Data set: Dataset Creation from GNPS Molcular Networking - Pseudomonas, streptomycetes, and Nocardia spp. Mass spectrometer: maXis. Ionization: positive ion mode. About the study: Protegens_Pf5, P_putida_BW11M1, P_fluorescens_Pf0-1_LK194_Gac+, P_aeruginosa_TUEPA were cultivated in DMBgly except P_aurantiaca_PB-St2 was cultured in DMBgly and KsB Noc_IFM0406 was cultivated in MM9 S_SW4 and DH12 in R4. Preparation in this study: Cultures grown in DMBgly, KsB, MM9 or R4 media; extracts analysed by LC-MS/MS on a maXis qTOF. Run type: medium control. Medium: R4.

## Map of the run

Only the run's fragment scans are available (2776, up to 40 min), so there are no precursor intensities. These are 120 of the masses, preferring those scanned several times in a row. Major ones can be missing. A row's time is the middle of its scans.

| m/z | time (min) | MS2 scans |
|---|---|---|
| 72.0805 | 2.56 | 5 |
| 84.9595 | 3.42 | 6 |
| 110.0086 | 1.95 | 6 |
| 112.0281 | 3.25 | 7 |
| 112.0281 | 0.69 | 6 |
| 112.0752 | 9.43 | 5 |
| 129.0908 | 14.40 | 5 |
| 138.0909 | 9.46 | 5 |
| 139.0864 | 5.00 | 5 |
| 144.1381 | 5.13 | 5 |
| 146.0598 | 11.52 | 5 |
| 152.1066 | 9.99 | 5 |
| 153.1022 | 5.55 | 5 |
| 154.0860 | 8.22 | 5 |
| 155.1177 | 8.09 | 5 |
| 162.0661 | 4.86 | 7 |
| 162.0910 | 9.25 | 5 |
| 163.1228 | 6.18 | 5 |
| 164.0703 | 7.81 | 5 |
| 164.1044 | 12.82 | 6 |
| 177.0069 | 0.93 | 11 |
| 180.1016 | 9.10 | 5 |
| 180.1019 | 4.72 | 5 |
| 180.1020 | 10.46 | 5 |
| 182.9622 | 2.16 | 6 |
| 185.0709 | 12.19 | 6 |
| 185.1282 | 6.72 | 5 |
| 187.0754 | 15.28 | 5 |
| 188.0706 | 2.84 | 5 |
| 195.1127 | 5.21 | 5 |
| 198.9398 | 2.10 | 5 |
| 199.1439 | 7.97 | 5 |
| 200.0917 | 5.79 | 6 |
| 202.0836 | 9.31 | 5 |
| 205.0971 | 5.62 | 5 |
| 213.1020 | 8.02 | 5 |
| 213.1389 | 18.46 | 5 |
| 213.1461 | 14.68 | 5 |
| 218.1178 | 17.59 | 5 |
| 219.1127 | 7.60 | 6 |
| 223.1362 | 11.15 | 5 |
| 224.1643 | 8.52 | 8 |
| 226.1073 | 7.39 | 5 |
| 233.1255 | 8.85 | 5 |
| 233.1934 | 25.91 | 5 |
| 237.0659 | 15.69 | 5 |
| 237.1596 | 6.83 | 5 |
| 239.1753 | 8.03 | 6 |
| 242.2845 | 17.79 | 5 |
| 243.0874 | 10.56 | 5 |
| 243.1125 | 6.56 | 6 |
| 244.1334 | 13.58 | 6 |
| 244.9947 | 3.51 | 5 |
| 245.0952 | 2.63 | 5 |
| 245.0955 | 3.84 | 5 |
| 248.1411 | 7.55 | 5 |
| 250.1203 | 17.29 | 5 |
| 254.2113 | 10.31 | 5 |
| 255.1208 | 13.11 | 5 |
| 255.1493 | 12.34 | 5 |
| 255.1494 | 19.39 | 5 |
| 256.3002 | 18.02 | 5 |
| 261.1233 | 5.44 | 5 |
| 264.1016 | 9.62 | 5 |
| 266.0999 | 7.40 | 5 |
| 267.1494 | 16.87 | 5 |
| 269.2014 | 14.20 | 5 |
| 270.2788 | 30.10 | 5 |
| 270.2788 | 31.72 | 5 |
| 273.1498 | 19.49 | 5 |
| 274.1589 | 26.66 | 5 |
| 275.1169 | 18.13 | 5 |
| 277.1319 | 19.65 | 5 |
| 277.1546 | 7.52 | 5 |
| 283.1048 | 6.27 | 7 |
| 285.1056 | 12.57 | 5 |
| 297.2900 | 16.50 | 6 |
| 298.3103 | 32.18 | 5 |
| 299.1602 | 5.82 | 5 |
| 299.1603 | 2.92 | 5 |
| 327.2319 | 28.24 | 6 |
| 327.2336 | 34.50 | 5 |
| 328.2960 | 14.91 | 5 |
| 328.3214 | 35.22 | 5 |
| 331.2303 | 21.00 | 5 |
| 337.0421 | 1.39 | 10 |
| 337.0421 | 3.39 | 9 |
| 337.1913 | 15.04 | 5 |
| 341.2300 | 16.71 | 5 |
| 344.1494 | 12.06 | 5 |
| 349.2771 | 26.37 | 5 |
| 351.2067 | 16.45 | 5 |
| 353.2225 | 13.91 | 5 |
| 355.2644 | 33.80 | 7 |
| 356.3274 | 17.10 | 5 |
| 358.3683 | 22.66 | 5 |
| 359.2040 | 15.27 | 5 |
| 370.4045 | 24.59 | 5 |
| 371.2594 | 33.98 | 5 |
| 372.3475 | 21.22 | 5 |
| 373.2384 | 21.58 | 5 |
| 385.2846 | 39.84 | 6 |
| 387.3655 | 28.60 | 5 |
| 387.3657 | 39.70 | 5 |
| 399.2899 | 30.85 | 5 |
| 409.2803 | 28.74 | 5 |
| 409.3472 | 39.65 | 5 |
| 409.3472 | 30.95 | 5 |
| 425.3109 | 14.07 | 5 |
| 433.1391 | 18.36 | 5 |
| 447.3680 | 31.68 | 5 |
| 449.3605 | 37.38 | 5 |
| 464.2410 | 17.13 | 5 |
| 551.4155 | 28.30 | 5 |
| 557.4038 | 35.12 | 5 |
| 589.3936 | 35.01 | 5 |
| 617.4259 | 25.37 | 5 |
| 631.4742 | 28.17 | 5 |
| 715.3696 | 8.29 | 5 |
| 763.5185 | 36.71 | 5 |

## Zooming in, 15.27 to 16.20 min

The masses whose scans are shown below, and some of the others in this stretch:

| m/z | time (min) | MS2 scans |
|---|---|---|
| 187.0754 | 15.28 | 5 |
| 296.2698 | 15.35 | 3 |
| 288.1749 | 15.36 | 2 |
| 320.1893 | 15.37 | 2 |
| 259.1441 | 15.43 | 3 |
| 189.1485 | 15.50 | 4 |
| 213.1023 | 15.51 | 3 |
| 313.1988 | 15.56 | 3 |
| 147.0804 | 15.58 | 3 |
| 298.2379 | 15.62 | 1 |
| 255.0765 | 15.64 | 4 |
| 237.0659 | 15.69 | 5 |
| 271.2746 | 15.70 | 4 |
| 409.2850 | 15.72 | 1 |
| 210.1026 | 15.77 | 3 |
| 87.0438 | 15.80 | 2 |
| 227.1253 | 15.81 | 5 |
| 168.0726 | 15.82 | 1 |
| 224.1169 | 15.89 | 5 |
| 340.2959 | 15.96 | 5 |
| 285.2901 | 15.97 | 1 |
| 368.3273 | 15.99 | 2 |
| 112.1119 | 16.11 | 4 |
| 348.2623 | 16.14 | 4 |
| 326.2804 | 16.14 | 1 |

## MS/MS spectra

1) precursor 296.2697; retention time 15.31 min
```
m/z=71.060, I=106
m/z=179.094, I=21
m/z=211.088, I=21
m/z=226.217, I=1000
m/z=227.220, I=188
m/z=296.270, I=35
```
Low-mass fragments fit 71.060 C3H7N2+. Ranked ion formulas (unconfirmed): C17H34N3O+ 0.30.

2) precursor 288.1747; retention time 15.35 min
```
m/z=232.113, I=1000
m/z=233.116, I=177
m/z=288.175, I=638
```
Ion C21H22N+, likely [M+H]+ of C21H21N; structure open.
Peak assignments:
232.113 C17H14N+ (loss of C4H8)
288.175 C21H22N+ precursor

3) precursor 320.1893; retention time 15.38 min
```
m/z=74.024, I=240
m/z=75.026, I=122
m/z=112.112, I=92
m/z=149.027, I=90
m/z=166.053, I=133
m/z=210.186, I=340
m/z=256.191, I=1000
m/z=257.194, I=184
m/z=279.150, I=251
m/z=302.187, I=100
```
Ion C15H30NO4S+, likely [M+H]+ of C15H29NO4S; structure open. Class: Carboxylic acids and derivatives.
Peak assignments:
74.024 C2H4NO2+
75.026 C3H7S+
112.112 C7H14N+
149.027 C5H9O3S+
166.053 C5H12NO3S+
210.186 C13H24NO+
256.191 C14H26NO3+ (loss of CH4OS)

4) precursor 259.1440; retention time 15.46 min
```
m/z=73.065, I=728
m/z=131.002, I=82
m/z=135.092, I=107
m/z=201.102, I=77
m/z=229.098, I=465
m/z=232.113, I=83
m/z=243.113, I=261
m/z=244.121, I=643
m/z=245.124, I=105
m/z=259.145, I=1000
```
Ion C15H19N2O2+, likely [M+H]+ of C15H18N2O2; structure open.
Peak assignments:
73.065 C4H9O+
135.092 C8H11N2+
201.102 C12H13N2O+ (loss of C3H6O)
229.098 C13H13N2O2+ (loss of C2H6)
243.113 C14H15N2O2+ (loss of CH4)
244.121 C14H16N2O2+•
259.145 C15H19N2O2+ precursor

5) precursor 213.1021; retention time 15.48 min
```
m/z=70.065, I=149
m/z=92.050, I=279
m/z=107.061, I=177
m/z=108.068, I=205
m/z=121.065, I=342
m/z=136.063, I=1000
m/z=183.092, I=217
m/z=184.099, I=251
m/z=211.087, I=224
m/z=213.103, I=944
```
[M+H]+ of C13H12N2O; best candidate, uncertain: N-(4-anilinophenyl)formamide, O=CNc1ccc(Nc2ccccc2)cc1. Class: Benzene and substituted derivatives.
Chance of each structure for C13H12N2O [M+H]+:
N-(4-anilinophenyl)formamide, O=CNc1ccc(Nc2ccccc2)cc1 (0.59)
something else (0.41)
Peak assignments:
70.065 C4H8N+
92.050 C6H6N+
107.061 C6H7N2+
108.068 C6H8N2+•
121.065 C8H9O+ (loss of C5H4N2)
136.063 C7H8N2O+•
183.092 C12H11N2+ (loss of CH2O)
184.099 C12H12N2+•
213.103 C13H13N2O+ precursor

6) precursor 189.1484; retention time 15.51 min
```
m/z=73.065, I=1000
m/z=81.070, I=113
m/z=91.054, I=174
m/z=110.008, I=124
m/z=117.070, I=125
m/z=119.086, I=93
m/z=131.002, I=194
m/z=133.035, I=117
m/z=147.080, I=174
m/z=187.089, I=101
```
Ion C10H21O3+, likely [M+H]+ of C10H20O3; structure open.
Peak assignments:
73.065 C4H9O+
81.070 C6H9+
91.054 C7H7+
119.086 C9H11+

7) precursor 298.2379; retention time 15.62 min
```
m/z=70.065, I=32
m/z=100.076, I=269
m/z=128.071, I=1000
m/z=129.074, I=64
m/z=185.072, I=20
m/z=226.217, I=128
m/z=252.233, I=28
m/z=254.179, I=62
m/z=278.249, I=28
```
Ion C17H32NO3+, likely [M+H]+ of C17H31NO3; structure open.
Peak assignments:
100.076 C5H10NO+
128.071 C6H10NO2+
226.217 C14H28NO+ (loss of C3H4O2)

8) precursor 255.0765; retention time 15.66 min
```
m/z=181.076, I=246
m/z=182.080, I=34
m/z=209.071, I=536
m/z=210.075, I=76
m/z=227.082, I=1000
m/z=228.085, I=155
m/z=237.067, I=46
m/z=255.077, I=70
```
Ion C14H11N2O3+, likely [M+H]+ of C14H10N2O3; structure open.
Chance of each structure for C14H10N2O3 [M+H]+:
9H-Pyrido(3,4-b)indole-3-carboxylic acid, 1-acetyl-, CC(=O)c1nc(C(=O)O)cc2c1[nH]c1ccccc12 (0.15)
O=C(O)c1cc2c([nH]c3ccccc32)c(C=CO)n1 (in silico) (0.10)
something else (0.75)
Peak assignments:
181.076 C12H9N2+ (loss of C2H2O3)
209.071 C13H9N2O+ (loss of CH2O2)
227.082 C13H11N2O2+ (loss of CO)
237.067 C14H9N2O2+ (loss of H2O)
255.077 C14H11N2O3+ precursor

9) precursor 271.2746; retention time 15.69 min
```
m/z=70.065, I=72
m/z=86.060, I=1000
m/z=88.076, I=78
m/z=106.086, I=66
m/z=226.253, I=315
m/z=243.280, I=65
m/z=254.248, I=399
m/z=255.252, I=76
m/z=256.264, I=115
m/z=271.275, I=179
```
Ion formula C16H35N2O+; adduct and structure open.
Peak assignments:
70.065 C4H8N+
86.060 C4H8NO+
88.076 C4H10NO+
226.253 C15H32N+ (loss of CH3NO)
243.280 C15H35N2+ (loss of CO)
254.248 C16H32NO+ (loss of NH3)
271.275 C16H35N2O+ precursor

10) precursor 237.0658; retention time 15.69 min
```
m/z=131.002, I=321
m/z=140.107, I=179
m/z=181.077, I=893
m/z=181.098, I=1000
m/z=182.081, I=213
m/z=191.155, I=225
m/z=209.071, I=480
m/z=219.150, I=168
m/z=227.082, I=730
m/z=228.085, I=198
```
Comes out with scan 8, and the two masses fit one molecule, C14H10N2O3, as [M+H]+ there and [M+H-H2O]+ here. The ion is then C14H9N2O2+.

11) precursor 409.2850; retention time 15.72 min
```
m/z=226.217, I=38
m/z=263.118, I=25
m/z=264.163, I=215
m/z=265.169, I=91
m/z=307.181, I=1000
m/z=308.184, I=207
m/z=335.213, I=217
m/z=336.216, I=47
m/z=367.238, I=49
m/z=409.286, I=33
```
Ion formula probably C26H37N2O2+.
Peak assignments:
264.163 C18H20N2+•
265.169 C18H21N2+
307.181 C20H23N2O+
335.213 C22H27N2O+ (loss of C4H10O)
367.238 C23H31N2O2+ (loss of C3H6)
409.286 C26H37N2O2+ precursor

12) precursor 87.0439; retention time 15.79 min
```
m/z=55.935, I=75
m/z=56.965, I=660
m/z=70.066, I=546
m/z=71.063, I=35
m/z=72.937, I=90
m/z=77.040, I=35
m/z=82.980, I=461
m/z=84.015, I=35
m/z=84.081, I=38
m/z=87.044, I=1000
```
No annotation.

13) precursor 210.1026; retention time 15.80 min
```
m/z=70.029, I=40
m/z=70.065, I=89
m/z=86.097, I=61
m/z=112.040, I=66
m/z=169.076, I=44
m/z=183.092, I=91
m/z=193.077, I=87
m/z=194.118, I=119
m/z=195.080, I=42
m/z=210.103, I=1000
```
Ion formula probably C13H12N3+. This spectrum alone may not be enough to confirm it.

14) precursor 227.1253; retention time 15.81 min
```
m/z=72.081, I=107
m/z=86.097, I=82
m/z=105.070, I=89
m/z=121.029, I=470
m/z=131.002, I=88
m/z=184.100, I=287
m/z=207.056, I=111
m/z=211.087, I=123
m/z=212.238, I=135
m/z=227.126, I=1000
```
Low-mass fragments fit 86.097 C5H12N+, 72.081 C4H10N+. Commonly read as 86.097 (leucine or isoleucine immonium), though other structures fit.

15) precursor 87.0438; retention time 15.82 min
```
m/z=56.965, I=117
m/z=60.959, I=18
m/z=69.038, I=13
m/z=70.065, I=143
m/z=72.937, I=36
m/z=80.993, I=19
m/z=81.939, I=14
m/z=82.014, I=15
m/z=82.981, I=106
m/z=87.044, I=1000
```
Not annotated.

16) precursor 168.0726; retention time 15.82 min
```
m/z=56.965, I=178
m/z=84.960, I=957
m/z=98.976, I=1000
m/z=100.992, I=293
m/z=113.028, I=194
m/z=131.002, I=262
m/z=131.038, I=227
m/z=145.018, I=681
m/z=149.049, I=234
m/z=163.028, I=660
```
Not annotated.

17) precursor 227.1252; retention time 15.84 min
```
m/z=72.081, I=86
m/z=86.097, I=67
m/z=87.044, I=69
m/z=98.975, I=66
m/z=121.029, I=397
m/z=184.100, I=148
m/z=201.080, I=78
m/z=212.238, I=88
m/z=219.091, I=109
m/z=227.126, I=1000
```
Low-mass fragments fit 87.044 C4H7O2+, 86.097 C5H12N+, 72.081 C4H10N+. Commonly read as 86.097 (leucine or isoleucine immonium), though other structures fit.

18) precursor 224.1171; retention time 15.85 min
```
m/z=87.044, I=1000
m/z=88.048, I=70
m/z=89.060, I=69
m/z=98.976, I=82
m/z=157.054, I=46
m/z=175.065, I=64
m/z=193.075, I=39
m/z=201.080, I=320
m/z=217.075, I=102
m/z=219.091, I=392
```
Low-mass fragments fit 89.060 C4H9O2+, 87.044 C4H7O2+.

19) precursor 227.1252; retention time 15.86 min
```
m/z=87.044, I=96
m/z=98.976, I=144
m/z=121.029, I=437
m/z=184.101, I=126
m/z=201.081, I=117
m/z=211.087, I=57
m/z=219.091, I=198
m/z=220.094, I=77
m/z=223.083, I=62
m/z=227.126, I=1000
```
Ion formula probably C10H20NaO4+. A better scan would help confirm this.

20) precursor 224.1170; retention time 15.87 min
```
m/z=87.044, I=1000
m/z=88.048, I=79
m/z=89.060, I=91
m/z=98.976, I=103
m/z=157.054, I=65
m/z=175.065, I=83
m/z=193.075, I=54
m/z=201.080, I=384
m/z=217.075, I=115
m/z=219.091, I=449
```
Low-mass fragments fit 89.060 C4H9O2+, 87.044 C4H7O2+.

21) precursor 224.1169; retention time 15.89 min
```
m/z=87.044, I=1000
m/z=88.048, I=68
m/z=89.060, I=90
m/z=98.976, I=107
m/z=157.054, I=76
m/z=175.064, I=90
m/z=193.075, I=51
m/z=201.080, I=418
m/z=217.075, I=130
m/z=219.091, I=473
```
Low-mass fragments fit 89.060 C4H9O2+, 87.044 C4H7O2+.

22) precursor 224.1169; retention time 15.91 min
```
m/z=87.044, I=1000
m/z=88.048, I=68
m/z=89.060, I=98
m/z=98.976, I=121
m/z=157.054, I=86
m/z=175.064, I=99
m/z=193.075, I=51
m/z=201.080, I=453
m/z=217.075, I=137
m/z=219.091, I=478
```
Low-mass fragments fit 89.060 C4H9O2+, 87.044 C4H7O2+.

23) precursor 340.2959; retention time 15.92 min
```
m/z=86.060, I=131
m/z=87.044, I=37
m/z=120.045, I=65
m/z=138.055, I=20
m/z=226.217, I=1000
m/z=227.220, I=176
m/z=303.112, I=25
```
Ranked ion formulas (unconfirmed): C19H38N3O2+ 0.60. If right, neutral C19H37N3O2, [M+H]+. Assuming C19H38N3O2+: fragments: 226.217 C14H28NO+, 120.045 C7H6NO+, 86.060 C4H8NO+.

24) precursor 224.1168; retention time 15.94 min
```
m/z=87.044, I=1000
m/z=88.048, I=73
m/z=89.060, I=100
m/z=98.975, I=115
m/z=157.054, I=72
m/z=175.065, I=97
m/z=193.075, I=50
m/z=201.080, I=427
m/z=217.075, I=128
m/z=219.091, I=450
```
Low-mass fragments fit 89.060 C4H9O2+, 87.044 C4H7O2+.

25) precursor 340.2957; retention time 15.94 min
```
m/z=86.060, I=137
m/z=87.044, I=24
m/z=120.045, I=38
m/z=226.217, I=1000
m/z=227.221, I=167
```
Ranked ion formulas (unconfirmed): C19H38N3O2+ 0.53. If right, neutral C19H37N3O2, [M+H]+. Assuming C19H38N3O2+: peaks explained: 226.217 C14H28NO+, 86.060 C4H8NO+.

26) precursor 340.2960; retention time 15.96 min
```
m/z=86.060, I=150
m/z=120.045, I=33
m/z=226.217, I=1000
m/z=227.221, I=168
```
Ranked ion formulas (unconfirmed): C19H38N3O2+ 0.50. If right, neutral C19H37N3O2, [M+H]+. Assuming C19H38N3O2+: assigned ions: 226.217 C14H28NO+, 86.060 C4H8NO+.

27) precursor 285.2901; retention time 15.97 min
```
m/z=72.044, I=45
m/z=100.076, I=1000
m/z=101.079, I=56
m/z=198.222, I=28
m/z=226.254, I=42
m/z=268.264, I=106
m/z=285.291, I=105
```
Ion C17H37N2O+, likely [M+H]+ of C17H36N2O; structure open. Class: Carboxylic acids and derivatives.
Chance of each structure for C17H36N2O [M+H]+:
CCCCCCCCCCCCNCCCNC(C)=O (in silico) (0.21)
CCCCCCCCCCCNCCCCNC(C)=O (0.07)
something else (0.72)
Peak assignments:
72.044 C3H6NO+
100.076 C5H10NO+
226.254 C15H32N+ (loss of C2H5NO)
268.264 C17H34NO+ (loss of NH3)
285.291 C17H37N2O+ precursor

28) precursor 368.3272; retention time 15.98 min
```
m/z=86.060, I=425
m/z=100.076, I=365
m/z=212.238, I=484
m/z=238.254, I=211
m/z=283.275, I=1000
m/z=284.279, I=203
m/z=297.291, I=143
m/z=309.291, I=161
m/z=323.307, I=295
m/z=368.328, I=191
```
Neutral losses: CH3NO to 323.307. Ranked ion formulas (unconfirmed): C21H42N3O2+ 0.69. If right, neutral C21H41N3O2, [M+H]+. Assuming C21H42N3O2+: assigned ions: 323.307 C20H39N2O+, 309.291 C19H37N2O+, 297.291 C18H37N2O+, 283.275 C17H35N2O+, 238.254 C16H32N+, 212.238 C14H30N+, 100.076 C5H10NO+, 86.060 C4H8NO+.

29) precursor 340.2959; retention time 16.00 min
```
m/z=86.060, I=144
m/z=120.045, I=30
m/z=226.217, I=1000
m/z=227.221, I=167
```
Ranked ion formulas (unconfirmed): C19H38N3O2+ 0.54. If right, neutral C19H37N3O2, [M+H]+. Assuming C19H38N3O2+: assigned product ions: 226.217 C14H28NO+, 86.060 C4H8NO+.

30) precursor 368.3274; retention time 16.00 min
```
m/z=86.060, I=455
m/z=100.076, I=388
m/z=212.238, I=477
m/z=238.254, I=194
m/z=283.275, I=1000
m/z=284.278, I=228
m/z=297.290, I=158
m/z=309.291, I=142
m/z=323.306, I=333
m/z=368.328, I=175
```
Neutral losses: CH3NO to 323.306. Ranked ion formulas (unconfirmed): C21H42N3O2+ 0.69. If right, neutral C21H41N3O2, [M+H]+. Assuming C21H42N3O2+: peaks explained: 323.306 C20H39N2O+, 309.291 C19H37N2O+, 297.290 C18H37N2O+, 283.275 C17H35N2O+, 238.254 C16H32N+, 212.238 C14H30N+, 100.076 C5H10NO+, 86.060 C4H8NO+.

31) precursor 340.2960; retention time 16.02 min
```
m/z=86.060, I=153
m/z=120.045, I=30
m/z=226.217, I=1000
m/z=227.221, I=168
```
Ranked ion formulas (unconfirmed): C19H38N3O2+ 0.52. If right, neutral C19H37N3O2, [M+H]+. Assuming C19H38N3O2+: fragment formulas: 226.217 C14H28NO+, 86.060 C4H8NO+.

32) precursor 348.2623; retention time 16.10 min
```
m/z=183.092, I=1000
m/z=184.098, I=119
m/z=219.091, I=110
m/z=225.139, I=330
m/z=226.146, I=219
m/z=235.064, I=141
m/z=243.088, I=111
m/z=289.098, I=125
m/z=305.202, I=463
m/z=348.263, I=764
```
Ion formula C18H35N3NaO2+; adduct and structure open. Another ion of the same compound would help confirm this.

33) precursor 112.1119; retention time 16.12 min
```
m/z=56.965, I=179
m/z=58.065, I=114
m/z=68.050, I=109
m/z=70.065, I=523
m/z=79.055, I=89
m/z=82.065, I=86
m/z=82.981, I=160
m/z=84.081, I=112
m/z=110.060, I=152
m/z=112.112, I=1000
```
Ion C7H14N+, likely [M+H]+ of C7H13N; structure open.
Peak assignments:
58.065 C3H8N+ (loss of C4H6)
68.050 C4H6N+ (loss of C3H8)
70.065 C4H8N+ (loss of C3H6)
82.065 C5H8N+ (loss of C2H6)
84.081 C5H10N+ (loss of C2H4)
112.112 C7H14N+ precursor

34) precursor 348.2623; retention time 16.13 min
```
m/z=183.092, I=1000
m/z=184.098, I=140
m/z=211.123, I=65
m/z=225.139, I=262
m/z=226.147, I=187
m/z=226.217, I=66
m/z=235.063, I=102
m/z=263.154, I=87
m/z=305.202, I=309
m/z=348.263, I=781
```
Ion formula C18H35N3NaO2+; adduct and structure open. Another ion of the same compound would help confirm this.

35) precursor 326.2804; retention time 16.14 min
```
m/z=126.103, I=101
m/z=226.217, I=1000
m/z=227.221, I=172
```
Tentatively N-[2-(3-oxopiperazin-1-yl)ethyl]dodecanamide, CCCCCCCCCCCC(=O)NCCN1CCNC(=O)C1 or a related isomer (C18H35N3O2, [M+H]+). Class: Carboxylic acids and derivatives.
Chance of each structure for C18H35N3O2 [M+H]+:
N-[2-(3-oxopiperazin-1-yl)ethyl]dodecanamide, CCCCCCCCCCCC(=O)NCCN1CCNC(=O)C1 (0.35)
something else (0.65)
Peak assignments:
126.103 C6H12N3+
226.217 C14H28NO+

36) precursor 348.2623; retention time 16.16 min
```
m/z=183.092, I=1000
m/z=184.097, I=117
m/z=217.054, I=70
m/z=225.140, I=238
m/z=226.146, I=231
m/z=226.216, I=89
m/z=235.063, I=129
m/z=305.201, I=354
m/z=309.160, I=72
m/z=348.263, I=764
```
Comes out with scan 35, and together they fit one molecule, C18H35N3O2, as [M+H]+ there and [M+Na]+ here. That would make the ion C18H35N3NaO2+.

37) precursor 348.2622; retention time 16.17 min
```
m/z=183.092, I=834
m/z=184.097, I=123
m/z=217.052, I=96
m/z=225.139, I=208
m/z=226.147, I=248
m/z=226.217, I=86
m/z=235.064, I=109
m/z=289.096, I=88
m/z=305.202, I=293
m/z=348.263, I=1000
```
Comes out with scan 35, and the two masses fit one molecule, C18H35N3O2, as [M+H]+ there and [M+Na]+ here. The ion is then C18H35N3NaO2+.

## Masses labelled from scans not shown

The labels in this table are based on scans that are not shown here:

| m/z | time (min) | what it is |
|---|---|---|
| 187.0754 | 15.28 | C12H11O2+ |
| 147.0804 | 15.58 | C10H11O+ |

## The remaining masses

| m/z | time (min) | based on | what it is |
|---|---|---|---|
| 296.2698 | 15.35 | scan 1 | unassigned |
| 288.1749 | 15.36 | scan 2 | probably C21H21N [M+H]+ |
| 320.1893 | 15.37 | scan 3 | probably C15H29NO4S [M+H]+ |
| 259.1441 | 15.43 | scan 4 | probably C15H18N2O2 [M+H]+ |
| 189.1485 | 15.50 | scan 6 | probably C10H20O3 [M+H]+ |
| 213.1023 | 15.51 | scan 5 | tentatively N-(4-anilinophenyl)formamide, C13H12N2O [M+H]+, usually a lab contaminant |
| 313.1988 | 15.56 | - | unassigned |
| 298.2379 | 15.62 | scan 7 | probably C17H31NO3 [M+H]+ |
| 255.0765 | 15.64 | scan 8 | probably C14H10N2O3 [M+H]+ |
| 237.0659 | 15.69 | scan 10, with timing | probably [M+H-H2O]+ of the molecule that gives 255.0765 (C14H10N2O3) |
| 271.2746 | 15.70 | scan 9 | C16H35N2O+ |
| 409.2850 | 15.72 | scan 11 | tentatively C26H37N2O2+ |
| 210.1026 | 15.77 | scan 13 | tentatively C13H12N3+ |
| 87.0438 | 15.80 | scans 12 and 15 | unassigned |
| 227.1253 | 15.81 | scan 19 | tentatively C10H20NaO4+ |
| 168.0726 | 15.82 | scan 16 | unassigned |
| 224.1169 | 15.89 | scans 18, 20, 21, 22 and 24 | unassigned |
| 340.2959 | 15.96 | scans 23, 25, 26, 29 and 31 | unassigned |
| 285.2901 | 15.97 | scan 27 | probably C17H36N2O [M+H]+ |
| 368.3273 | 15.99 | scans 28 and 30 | unassigned |
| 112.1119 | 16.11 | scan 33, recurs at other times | probably C7H13N [M+H]+ (perhaps background, or a peak's tail) |
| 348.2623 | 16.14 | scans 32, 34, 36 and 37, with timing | probably [M+Na]+ of the molecule that gives 326.2804 (tentatively N-[2-(3-oxopiperazin-1-yl)ethyl]dodecanamide or an isomer) |
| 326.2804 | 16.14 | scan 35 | tentatively N-[2-(3-oxopiperazin-1-yl)ethyl]dodecanamide or an isomer, C18H35N3O2 [M+H]+ |

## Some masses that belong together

- At 15.64 min, 2 masses probably come from one molecule, C14H10N2O3: 255.0765 [M+H]+ and 237.0659 [M+H-H2O]+.
- At 16.14 min, 2 masses probably come from one molecule, tentatively N-[2-(3-oxopiperazin-1-yl)ethyl]dodecanamide or an isomer (C18H35N3O2): 326.2804 [M+H]+ and 348.2623 [M+Na]+.